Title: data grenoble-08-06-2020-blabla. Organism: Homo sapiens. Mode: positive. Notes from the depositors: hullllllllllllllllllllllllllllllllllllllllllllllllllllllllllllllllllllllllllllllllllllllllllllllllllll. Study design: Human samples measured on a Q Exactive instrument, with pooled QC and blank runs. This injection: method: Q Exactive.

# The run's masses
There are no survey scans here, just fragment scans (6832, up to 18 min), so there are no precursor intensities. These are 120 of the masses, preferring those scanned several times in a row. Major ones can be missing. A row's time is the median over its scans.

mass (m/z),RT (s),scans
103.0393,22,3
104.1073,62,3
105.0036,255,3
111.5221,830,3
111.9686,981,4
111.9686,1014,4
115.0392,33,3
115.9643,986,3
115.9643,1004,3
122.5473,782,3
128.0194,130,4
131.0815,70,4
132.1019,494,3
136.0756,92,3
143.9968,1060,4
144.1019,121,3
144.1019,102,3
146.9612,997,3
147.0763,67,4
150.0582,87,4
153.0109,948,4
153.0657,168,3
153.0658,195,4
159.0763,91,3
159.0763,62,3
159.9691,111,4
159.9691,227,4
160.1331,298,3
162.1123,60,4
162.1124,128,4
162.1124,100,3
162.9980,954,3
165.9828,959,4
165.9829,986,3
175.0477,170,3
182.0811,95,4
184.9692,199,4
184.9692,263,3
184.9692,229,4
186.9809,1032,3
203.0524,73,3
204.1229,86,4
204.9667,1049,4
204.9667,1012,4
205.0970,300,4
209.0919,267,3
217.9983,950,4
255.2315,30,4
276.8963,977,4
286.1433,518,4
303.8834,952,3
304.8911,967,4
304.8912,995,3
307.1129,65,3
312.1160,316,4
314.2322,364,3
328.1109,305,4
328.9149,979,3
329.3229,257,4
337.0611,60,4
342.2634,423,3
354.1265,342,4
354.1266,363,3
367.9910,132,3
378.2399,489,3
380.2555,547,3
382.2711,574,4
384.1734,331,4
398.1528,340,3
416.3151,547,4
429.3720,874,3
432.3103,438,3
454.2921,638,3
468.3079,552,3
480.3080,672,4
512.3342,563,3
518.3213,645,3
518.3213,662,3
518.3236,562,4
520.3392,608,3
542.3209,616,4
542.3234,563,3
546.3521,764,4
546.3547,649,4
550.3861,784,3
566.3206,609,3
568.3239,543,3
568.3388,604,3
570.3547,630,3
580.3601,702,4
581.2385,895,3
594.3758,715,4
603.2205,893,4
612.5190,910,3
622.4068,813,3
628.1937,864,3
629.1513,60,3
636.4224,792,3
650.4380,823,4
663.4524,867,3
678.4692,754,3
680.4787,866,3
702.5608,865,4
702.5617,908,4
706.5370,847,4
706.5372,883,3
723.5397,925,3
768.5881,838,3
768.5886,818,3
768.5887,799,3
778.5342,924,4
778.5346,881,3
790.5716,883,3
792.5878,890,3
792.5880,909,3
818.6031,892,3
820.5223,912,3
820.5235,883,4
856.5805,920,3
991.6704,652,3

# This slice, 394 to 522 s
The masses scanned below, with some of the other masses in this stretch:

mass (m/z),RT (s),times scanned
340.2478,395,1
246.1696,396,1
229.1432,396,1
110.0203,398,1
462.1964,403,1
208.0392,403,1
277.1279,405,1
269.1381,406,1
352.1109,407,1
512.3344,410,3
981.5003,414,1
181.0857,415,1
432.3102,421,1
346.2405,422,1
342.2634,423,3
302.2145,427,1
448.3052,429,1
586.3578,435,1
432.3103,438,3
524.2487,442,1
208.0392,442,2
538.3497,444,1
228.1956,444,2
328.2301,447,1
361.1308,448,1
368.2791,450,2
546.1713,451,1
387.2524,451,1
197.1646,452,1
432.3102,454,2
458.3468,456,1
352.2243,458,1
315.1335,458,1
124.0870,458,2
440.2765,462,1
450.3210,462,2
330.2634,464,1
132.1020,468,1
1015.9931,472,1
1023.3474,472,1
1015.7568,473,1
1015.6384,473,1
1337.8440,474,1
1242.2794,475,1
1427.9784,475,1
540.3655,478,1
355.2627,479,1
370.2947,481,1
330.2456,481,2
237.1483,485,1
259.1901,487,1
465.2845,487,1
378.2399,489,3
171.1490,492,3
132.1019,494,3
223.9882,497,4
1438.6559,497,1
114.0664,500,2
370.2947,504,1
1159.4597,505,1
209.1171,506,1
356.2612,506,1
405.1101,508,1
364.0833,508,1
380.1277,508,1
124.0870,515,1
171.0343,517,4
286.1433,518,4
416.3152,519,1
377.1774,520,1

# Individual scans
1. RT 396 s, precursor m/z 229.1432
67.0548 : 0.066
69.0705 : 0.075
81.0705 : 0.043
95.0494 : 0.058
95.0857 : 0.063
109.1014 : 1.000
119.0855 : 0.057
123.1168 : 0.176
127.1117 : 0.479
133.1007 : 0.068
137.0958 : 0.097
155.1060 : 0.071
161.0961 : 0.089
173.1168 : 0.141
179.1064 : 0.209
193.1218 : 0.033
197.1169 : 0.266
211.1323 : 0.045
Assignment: C12H21O4+; most likely C12H20O4 as [M+H]+. No structure assigned. Estimated probability 0.99. Likely class: Keto acids and derivatives.
Assigned peaks: 67.0548 C5H7+; 69.0705 C5H9+; 81.0705 C6H9+; 95.0494 C6H7O+; 95.0857 C7H11+; 109.1014 C8H13+; 119.0855 C9H11+; 123.1168 C9H15+; 127.1117 C8H15O+; 133.1007 C10H13+; 137.0958 C9H13O+; 161.0961 C11H13O+; 173.1168 C9H17O3+; 179.1064 C11H15O2+; 197.1169 C11H17O3+

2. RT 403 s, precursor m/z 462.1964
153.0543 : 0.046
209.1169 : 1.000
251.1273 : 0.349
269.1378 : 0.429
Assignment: C20H32NO11+; most likely C20H28O11 as [M+NH4]+. No structure assigned. Estimated probability 0.97.
Assigned peaks: 153.0543 C8H9O3+; 209.1169 C12H17O3+

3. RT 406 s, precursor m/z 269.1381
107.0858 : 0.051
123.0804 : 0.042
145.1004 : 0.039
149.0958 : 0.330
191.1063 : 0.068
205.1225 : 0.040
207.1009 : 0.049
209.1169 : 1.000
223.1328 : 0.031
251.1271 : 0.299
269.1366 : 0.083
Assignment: C14H21O5+; most likely C14H20O5 as [M+H]+. No structure assigned. Estimated probability 0.91.
Candidates for C14H20O5 [M+H]+, with the chance of each: 3,4-dimethyl-5-carboxyethyl-2-furanpentanoic acid, Cc1c(CCCCC(=O)O)oc(CCC(=O)O)c1C: 45%; CCCCCc1oc(CCC(=O)O)c(C(=O)O)c1C: 21%; 2-[3-(carboxymethyl)-5-hydroxy-1-adamantyl]acetic acid, O=C(O)CC12CC3CC(O)(C1)CC(CC(=O)O)(C3)C2: 4%; CC1CCC2CC(=O)OC3OC4(C)CCC1C23OO4: 3%; not listed: 27%
Assigned peaks: 107.0858 C8H11+; 123.0804 C8H11O+; 149.0958 C10H13O+; 191.1063 C12H15O2+; 209.1169 C12H17O3+; 269.1366 C14H21O5+ precursor

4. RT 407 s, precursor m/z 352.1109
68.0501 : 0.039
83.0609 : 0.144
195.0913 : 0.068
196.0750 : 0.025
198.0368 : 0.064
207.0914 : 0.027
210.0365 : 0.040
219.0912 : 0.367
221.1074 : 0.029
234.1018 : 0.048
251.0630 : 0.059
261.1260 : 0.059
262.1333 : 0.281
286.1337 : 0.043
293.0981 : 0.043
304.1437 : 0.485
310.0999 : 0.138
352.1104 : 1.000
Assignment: Likely calcium adduct ion: CaC17H25O3Cl+. Estimated probability 0.50.

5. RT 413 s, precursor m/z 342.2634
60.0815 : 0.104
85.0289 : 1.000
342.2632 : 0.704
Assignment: C19H36NO4, [M]+: CAR 12:1 or an isomer (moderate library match). The chain is known only by its carbons and double bonds.
Assigned peaks: 60.0815 C3H10N+; 85.0289 C4H5O2+; 342.2632 C19H36NO4+ precursor

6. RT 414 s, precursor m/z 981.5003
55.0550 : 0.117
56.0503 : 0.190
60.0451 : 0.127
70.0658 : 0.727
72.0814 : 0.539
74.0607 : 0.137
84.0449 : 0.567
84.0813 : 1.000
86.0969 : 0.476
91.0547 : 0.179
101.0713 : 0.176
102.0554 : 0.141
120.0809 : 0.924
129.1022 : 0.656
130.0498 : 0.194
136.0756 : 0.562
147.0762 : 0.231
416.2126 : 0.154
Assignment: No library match. No confident formula. By mass alone: 136.0756 C8H10NO+, 130.0498 C5H8NO3+, 129.1022 C6H13N2O+, 120.0809 C8H10N+, 102.0554 C4H8NO2+, 101.0713 C4H9N2O+, 91.0547 C7H7+, 86.0969 C5H12N+, 84.0813 C5H10N+, 84.0449 C4H6NO+, 74.0607 C3H8NO+, 72.0814 C4H10N+, 70.0658 C4H8N+.

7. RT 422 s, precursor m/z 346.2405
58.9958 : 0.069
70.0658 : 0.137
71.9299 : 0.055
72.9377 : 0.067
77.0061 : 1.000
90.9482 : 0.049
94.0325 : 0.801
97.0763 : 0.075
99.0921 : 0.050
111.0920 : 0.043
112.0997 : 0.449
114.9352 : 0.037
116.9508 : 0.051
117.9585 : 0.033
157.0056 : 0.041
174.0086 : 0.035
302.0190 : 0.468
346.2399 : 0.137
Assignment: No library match. No confident formula. By mass alone: 97.0763 C5H9N2+, 70.0658 C4H8N+.

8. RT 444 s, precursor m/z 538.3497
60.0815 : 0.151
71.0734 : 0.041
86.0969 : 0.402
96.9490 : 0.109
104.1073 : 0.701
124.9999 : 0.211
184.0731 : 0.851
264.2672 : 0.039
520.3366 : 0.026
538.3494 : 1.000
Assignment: Probably LPC 18:1;O, C26H52NO8P, as [M+H]+. Estimated probability 0.90.
Assigned peaks: 60.0815 C3H10N+; 86.0969 C5H12N+; 104.1073 C5H14NO+; 124.9999 C2H6O4P+; 184.0731 C5H15NO4P+; 538.3494 C26H53NO8P+ precursor

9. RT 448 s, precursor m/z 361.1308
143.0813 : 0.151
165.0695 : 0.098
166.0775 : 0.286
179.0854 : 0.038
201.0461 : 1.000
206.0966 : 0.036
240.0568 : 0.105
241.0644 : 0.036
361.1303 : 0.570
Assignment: C19H22ClN2O3+; most likely C19H21ClN2O3 as [M+H]+. No structure assigned. Estimated probability 0.92.
Candidates for C19H21ClN2O3 [M+H]+, with the chance of each: O=C(O)C[N+]1([O-])CCN(C(c2ccccc2)c2ccc(Cl)cc2)CC1 (in silico): 22%; not listed: 78%
Assigned peaks: 143.0813 C6H11N2O2+; 165.0695 C13H9+; 166.0775 C13H10+•; 201.0461 C13H10Cl+; 361.1303 C19H22ClN2O3+ precursor

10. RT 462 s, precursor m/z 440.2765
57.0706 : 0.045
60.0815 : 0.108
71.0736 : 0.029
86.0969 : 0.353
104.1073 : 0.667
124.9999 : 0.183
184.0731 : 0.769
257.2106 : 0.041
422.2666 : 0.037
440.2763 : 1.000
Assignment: [M+H]+ of LPC 12:0, C20H42NO7P (rule-based lipid annotation).
Assigned peaks: 57.0706 C4H9+; 60.0815 C3H10N+; 86.0969 C5H12N+; 104.1073 C5H14NO+; 124.9999 C2H6O4P+; 184.0731 C5H15NO4P+; 422.2666 C20H41NO6P+; 440.2763 C20H43NO7P+ precursor

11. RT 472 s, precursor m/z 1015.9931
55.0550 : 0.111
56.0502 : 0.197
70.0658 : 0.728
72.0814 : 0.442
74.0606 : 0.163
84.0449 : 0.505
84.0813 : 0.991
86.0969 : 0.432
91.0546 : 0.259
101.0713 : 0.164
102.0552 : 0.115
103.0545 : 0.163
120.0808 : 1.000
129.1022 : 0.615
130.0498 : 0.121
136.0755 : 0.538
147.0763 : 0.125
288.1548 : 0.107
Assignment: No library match. No confident formula. By mass alone: 147.0763 C5H11N2O3+, 136.0755 C8H10NO+, 130.0498 C5H8NO3+, 129.1022 C6H13N2O+, 120.0808 C8H10N+, 103.0545 C8H7+, 102.0552 C4H8NO2+, 101.0713 C4H9N2O+, 91.0546 C7H7+, 86.0969 C5H12N+, 84.0813 C5H10N+, 84.0449 C4H6NO+, 74.0606 C3H8NO+, 72.0814 C4H10N+, 70.0658 C4H8N+.

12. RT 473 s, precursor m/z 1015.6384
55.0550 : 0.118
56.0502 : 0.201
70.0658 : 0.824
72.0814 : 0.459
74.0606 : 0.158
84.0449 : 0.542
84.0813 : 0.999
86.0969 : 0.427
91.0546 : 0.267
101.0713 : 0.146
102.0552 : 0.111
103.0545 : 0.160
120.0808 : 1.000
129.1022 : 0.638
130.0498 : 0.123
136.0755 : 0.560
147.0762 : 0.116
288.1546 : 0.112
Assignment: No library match. No confident formula. By mass alone: 136.0755 C8H10NO+, 130.0498 C5H8NO3+, 129.1022 C6H13N2O+, 120.0808 C8H10N+, 103.0545 C8H7+, 102.0552 C4H8NO2+, 101.0713 C4H9N2O+, 91.0546 C7H7+, 86.0969 C5H12N+, 84.0813 C5H10N+, 84.0449 C4H6NO+, 74.0606 C3H8NO+, 72.0814 C4H10N+, 70.0658 C4H8N+.

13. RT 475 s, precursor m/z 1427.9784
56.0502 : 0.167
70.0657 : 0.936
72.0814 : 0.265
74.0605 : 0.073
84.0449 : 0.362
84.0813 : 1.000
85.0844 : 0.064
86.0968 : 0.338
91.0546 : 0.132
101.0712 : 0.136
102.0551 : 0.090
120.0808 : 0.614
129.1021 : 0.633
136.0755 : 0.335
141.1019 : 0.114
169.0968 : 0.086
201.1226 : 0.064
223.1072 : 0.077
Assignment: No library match. No confident formula. By mass alone: 129.1021 C6H13N2O+, 120.0808 C8H10N+, 102.0551 C4H8NO2+, 101.0712 C4H9N2O+, 91.0546 C7H7+, 86.0968 C5H12N+, 84.0813 C5H10N+, 84.0449 C4H6NO+, 74.0605 C3H8NO+, 72.0814 C4H10N+, 70.0657 C4H8N+.

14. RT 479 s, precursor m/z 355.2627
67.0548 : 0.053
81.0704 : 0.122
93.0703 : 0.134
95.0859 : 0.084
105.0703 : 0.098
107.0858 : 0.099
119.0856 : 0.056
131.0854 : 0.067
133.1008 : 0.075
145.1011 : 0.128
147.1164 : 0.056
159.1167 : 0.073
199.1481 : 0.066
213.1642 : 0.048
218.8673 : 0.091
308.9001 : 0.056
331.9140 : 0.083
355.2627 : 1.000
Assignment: C24H35O2+; most likely C24H38O4 as [M+H-2H2O]+. No structure assigned. Estimated probability 0.83.
Candidates for C24H38O4 [M+H-2H2O]+, with the chance of each: Apocholic acid, CC(CCC(=O)O)C1CCC2=C3CCC4CC(O)CCC4(C)C3CC(O)C21C: 23%; 7alpha,12alpha-Dihydroxy-5beta-chol-3-en-24-oic Acid, CC(CCC(=O)O)C1CCC2C3C(O)CC4C=CCCC4(C)C3CC(O)C12C: 4%; not listed: 73%
Assigned peaks: 67.0548 C5H7+; 81.0704 C6H9+; 93.0703 C7H9+; 95.0859 C7H11+; 105.0703 C8H9+; 107.0858 C8H11+; 119.0856 C9H11+; 131.0854 C10H11+; 133.1008 C10H13+; 145.1011 C11H13+; 147.1164 C11H15+; 159.1167 C12H15+; 199.1481 C15H19+; 213.1642 C16H21+; 355.2627 C24H35O2+ precursor

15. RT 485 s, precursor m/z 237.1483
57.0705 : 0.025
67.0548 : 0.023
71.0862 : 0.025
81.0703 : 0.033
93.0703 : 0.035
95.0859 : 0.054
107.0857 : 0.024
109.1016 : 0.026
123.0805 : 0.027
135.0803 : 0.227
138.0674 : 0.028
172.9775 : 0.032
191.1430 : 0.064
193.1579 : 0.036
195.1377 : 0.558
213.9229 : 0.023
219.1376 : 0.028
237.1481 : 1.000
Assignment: The ion is C14H21O3+. Estimated probability 1.00.
Candidates for C14H22O4 [M+H-H2O]+, with the chance of each: CCCCCc1oc(C(O)CC(=O)O)c(C)c1C (in silico): 13%; CCCCCc1oc(CCC(=O)O)c(CO)c1C (in silico): 3%; not listed: 84%
Assigned peaks: 57.0705 C4H9+; 67.0548 C5H7+; 71.0862 C5H11+; 81.0703 C6H9+; 93.0703 C7H9+; 95.0859 C7H11+; 107.0857 C8H11+; 109.1016 C8H13+; 123.0805 C8H11O+; 135.0803 C9H11O+; 191.1430 C13H19O+; 195.1377 C12H19O2+; 219.1376 C14H19O2+; 237.1481 C14H21O3+ precursor

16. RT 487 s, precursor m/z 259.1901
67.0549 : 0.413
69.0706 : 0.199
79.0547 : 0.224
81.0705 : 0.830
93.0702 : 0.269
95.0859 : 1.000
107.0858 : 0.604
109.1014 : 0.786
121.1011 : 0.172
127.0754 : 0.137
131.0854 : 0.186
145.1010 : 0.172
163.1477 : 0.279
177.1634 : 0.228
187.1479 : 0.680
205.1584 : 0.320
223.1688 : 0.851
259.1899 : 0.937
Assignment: C14H27O4+; most likely C14H26O4 as [M+H]+. No structure assigned. Estimated probability 0.96.
Assigned peaks: 67.0549 C5H7+; 69.0706 C5H9+; 79.0547 C6H7+; 81.0705 C6H9+; 93.0702 C7H9+; 95.0859 C7H11+; 107.0858 C8H11+; 109.1014 C8H13+; 121.1011 C9H13+; 127.0754 C7H11O2+; 131.0854 C10H11+; 145.1010 C11H13+; 163.1477 C12H19+; 177.1634 C13H21+; 187.1479 C14H19+; 205.1584 C14H21O+; 259.1899 C14H27O4+ precursor

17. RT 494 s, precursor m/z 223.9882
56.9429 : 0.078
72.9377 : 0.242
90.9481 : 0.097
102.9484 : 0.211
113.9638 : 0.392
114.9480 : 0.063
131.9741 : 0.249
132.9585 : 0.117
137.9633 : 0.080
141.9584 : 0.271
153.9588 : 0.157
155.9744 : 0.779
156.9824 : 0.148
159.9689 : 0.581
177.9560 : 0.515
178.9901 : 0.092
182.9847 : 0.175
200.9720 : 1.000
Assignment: Reads as inorganic or metal-containing ion. Estimated probability 0.80.

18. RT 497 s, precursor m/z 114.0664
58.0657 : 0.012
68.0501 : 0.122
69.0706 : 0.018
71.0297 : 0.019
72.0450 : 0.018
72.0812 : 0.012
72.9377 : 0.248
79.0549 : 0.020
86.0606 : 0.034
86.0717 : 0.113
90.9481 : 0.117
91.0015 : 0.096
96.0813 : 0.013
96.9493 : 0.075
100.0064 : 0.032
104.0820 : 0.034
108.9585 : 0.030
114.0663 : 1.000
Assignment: Best ion formula, uncertain: C4H8N3O+.

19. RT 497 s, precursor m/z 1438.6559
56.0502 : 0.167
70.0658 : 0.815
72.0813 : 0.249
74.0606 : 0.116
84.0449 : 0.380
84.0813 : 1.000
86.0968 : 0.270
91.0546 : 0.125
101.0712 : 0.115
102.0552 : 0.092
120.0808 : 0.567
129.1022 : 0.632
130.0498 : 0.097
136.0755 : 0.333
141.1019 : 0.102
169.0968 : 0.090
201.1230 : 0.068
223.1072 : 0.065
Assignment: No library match. No confident formula. By mass alone: 130.0498 C5H8NO3+, 129.1022 C6H13N2O+, 120.0808 C8H10N+, 102.0552 C4H8NO2+, 101.0712 C4H9N2O+, 91.0546 C7H7+, 86.0968 C5H12N+, 84.0813 C5H10N+, 84.0449 C4H6NO+, 74.0606 C3H8NO+, 72.0813 C4H10N+, 70.0658 C4H8N+.

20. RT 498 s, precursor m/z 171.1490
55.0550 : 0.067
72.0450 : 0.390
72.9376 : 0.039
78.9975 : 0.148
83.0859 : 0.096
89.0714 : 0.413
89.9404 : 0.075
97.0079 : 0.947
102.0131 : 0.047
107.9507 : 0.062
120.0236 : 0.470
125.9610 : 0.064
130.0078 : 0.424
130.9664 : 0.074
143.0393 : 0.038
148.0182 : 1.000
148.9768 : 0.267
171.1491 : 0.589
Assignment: Best ion formula, uncertain: C9H19N2O+. Possibly formed in the source. Some main peaks are unassigned, so the spectrum may be mixed.

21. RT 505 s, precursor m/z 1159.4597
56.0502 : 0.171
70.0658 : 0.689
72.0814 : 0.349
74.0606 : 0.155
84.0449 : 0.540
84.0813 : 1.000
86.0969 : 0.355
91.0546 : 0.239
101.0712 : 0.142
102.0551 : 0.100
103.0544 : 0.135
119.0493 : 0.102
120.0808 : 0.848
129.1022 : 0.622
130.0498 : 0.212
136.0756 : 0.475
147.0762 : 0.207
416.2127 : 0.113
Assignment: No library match. No confident formula. By mass alone: 136.0756 C8H10NO+, 130.0498 C5H8NO3+, 129.1022 C6H13N2O+, 120.0808 C8H10N+, 103.0544 C8H7+, 102.0551 C4H8NO2+, 101.0712 C4H9N2O+, 91.0546 C7H7+, 86.0969 C5H12N+, 84.0813 C5H10N+, 84.0449 C4H6NO+, 74.0606 C3H8NO+, 72.0814 C4H10N+, 70.0658 C4H8N+.

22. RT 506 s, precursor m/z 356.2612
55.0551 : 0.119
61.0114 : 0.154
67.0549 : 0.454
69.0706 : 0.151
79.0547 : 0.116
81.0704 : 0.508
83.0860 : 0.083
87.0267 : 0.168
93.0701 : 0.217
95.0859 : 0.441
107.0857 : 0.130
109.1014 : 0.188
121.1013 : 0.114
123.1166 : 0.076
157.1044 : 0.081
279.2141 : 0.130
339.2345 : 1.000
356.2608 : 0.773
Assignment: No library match. No confident formula. By mass alone: 123.1166 C9H15+, 121.1013 C9H13+, 109.1014 C8H13+, 107.0857 C8H11+, 95.0859 C7H11+, 93.0701 C7H9+, 83.0860 C6H11+, 81.0704 C6H9+, 79.0547 C6H7+, 69.0706 C5H9+, 67.0549 C5H7+.

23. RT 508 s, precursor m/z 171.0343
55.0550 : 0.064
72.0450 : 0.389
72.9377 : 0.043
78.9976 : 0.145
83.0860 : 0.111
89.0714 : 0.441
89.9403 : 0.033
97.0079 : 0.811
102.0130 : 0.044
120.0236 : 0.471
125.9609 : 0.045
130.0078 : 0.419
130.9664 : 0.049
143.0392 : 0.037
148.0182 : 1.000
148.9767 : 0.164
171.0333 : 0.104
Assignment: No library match. No confident formula.

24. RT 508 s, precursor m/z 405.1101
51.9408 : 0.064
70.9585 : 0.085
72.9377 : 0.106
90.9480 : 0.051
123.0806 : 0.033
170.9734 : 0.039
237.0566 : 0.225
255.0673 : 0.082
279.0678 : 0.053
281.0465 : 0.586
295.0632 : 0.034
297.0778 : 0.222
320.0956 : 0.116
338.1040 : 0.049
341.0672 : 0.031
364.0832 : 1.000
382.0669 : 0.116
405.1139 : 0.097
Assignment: Likely iron adduct ion: FeC18H25N2O5+. Estimated probability 0.64.

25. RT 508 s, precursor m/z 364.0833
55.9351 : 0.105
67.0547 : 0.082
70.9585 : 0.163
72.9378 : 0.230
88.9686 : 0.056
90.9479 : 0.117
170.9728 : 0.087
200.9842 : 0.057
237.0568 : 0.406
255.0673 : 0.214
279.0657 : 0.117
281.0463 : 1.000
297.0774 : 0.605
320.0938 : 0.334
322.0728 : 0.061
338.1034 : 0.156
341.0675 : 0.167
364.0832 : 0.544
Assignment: Likely iron adduct ion: FeC16H22NO5+. Estimated probability 0.61.

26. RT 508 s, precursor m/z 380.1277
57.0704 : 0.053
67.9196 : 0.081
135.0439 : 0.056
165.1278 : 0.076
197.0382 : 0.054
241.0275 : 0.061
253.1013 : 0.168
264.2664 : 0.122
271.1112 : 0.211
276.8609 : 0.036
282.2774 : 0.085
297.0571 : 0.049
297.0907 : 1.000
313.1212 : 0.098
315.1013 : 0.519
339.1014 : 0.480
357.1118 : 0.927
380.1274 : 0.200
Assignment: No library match. No confident formula. By mass alone: 165.1278 C11H17O+, 57.0704 C4H9+.

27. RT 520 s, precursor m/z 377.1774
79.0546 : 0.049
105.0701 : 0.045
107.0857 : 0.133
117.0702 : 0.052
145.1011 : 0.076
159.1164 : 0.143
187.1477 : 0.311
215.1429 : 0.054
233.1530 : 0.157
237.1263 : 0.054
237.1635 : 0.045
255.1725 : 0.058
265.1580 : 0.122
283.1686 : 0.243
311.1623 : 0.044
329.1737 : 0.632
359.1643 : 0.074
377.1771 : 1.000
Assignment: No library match. No confident formula. By mass alone: 145.1011 C11H13+, 117.0702 C9H9+, 107.0857 C8H11+, 105.0701 C8H9+, 79.0546 C6H7+.

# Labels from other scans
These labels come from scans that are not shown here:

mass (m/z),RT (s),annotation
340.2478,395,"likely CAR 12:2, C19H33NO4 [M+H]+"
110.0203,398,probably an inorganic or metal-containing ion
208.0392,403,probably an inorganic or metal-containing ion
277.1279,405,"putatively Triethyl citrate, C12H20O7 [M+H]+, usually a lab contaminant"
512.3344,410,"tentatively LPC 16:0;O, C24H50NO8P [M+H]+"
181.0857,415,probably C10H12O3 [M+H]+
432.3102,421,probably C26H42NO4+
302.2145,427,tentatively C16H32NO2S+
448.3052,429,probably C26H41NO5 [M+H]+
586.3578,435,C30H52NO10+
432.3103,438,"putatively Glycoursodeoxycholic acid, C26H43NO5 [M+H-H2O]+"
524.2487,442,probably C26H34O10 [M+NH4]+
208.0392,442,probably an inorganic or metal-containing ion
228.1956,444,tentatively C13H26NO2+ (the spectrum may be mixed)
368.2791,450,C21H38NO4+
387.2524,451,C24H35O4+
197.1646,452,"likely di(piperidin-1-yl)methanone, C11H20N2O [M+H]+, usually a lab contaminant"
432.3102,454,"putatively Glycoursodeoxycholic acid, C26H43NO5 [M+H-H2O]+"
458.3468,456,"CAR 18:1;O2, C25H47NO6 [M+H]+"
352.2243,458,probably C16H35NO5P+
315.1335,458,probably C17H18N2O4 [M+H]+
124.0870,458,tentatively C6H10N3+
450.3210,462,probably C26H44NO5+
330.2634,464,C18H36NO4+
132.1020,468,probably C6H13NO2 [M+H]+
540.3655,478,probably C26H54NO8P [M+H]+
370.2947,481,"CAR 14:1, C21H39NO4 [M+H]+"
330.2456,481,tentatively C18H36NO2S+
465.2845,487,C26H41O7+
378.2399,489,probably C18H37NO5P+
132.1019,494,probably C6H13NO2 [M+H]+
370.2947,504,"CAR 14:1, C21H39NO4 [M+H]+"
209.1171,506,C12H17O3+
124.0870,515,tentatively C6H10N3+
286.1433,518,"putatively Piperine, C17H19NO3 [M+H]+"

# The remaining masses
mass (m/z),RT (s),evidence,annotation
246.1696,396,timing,probably [M+NH4]+ of the molecule that gives 229.1432 (C12H20O4)
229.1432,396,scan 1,probably C12H20O4 [M+H]+
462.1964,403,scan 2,probably C20H28O11 [M+NH4]+
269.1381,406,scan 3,probably C14H20O5 [M+H]+
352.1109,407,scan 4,probably a calcium adduct ion
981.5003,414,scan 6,unassigned
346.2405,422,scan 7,unassigned
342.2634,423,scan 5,"tentatively CAR 12:1 or an isomer, C19H36NO4 [M]+"
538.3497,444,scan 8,"likely LPC 18:1;O, C26H52NO8P [M+H]+"
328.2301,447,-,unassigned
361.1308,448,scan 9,probably C19H21ClN2O3 [M+H]+
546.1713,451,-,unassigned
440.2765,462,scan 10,"LPC 12:0, C20H42NO7P [M+H]+"
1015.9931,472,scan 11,unassigned
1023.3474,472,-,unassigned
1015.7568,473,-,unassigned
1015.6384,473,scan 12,unassigned
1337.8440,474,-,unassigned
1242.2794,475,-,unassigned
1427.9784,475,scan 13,unassigned
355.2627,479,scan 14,probably C24H38O4 [M+H-2H2O]+
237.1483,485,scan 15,C14H21O3+
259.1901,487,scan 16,probably C14H26O4 [M+H]+
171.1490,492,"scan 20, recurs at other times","tentatively C9H19N2O+ (the spectrum may be mixed) (perhaps background, or a peak's tail)"
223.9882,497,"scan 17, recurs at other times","probably an inorganic or metal-containing ion (perhaps background, or a peak's tail)"
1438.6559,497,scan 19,unassigned
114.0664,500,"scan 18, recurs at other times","tentatively C4H8N3O+ (perhaps background, or a peak's tail)"
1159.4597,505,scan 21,unassigned
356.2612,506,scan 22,unassigned
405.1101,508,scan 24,probably an iron adduct ion
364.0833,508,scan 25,probably an iron adduct ion
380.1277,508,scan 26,unassigned
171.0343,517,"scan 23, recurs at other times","unassigned (perhaps background, or a peak's tail)"
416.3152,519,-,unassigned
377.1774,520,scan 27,unassigned

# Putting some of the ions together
- At 396 s, 2 masses probably come from one molecule, C12H20O4: 229.1432 [M+H]+ and 246.1696 [M+NH4]+.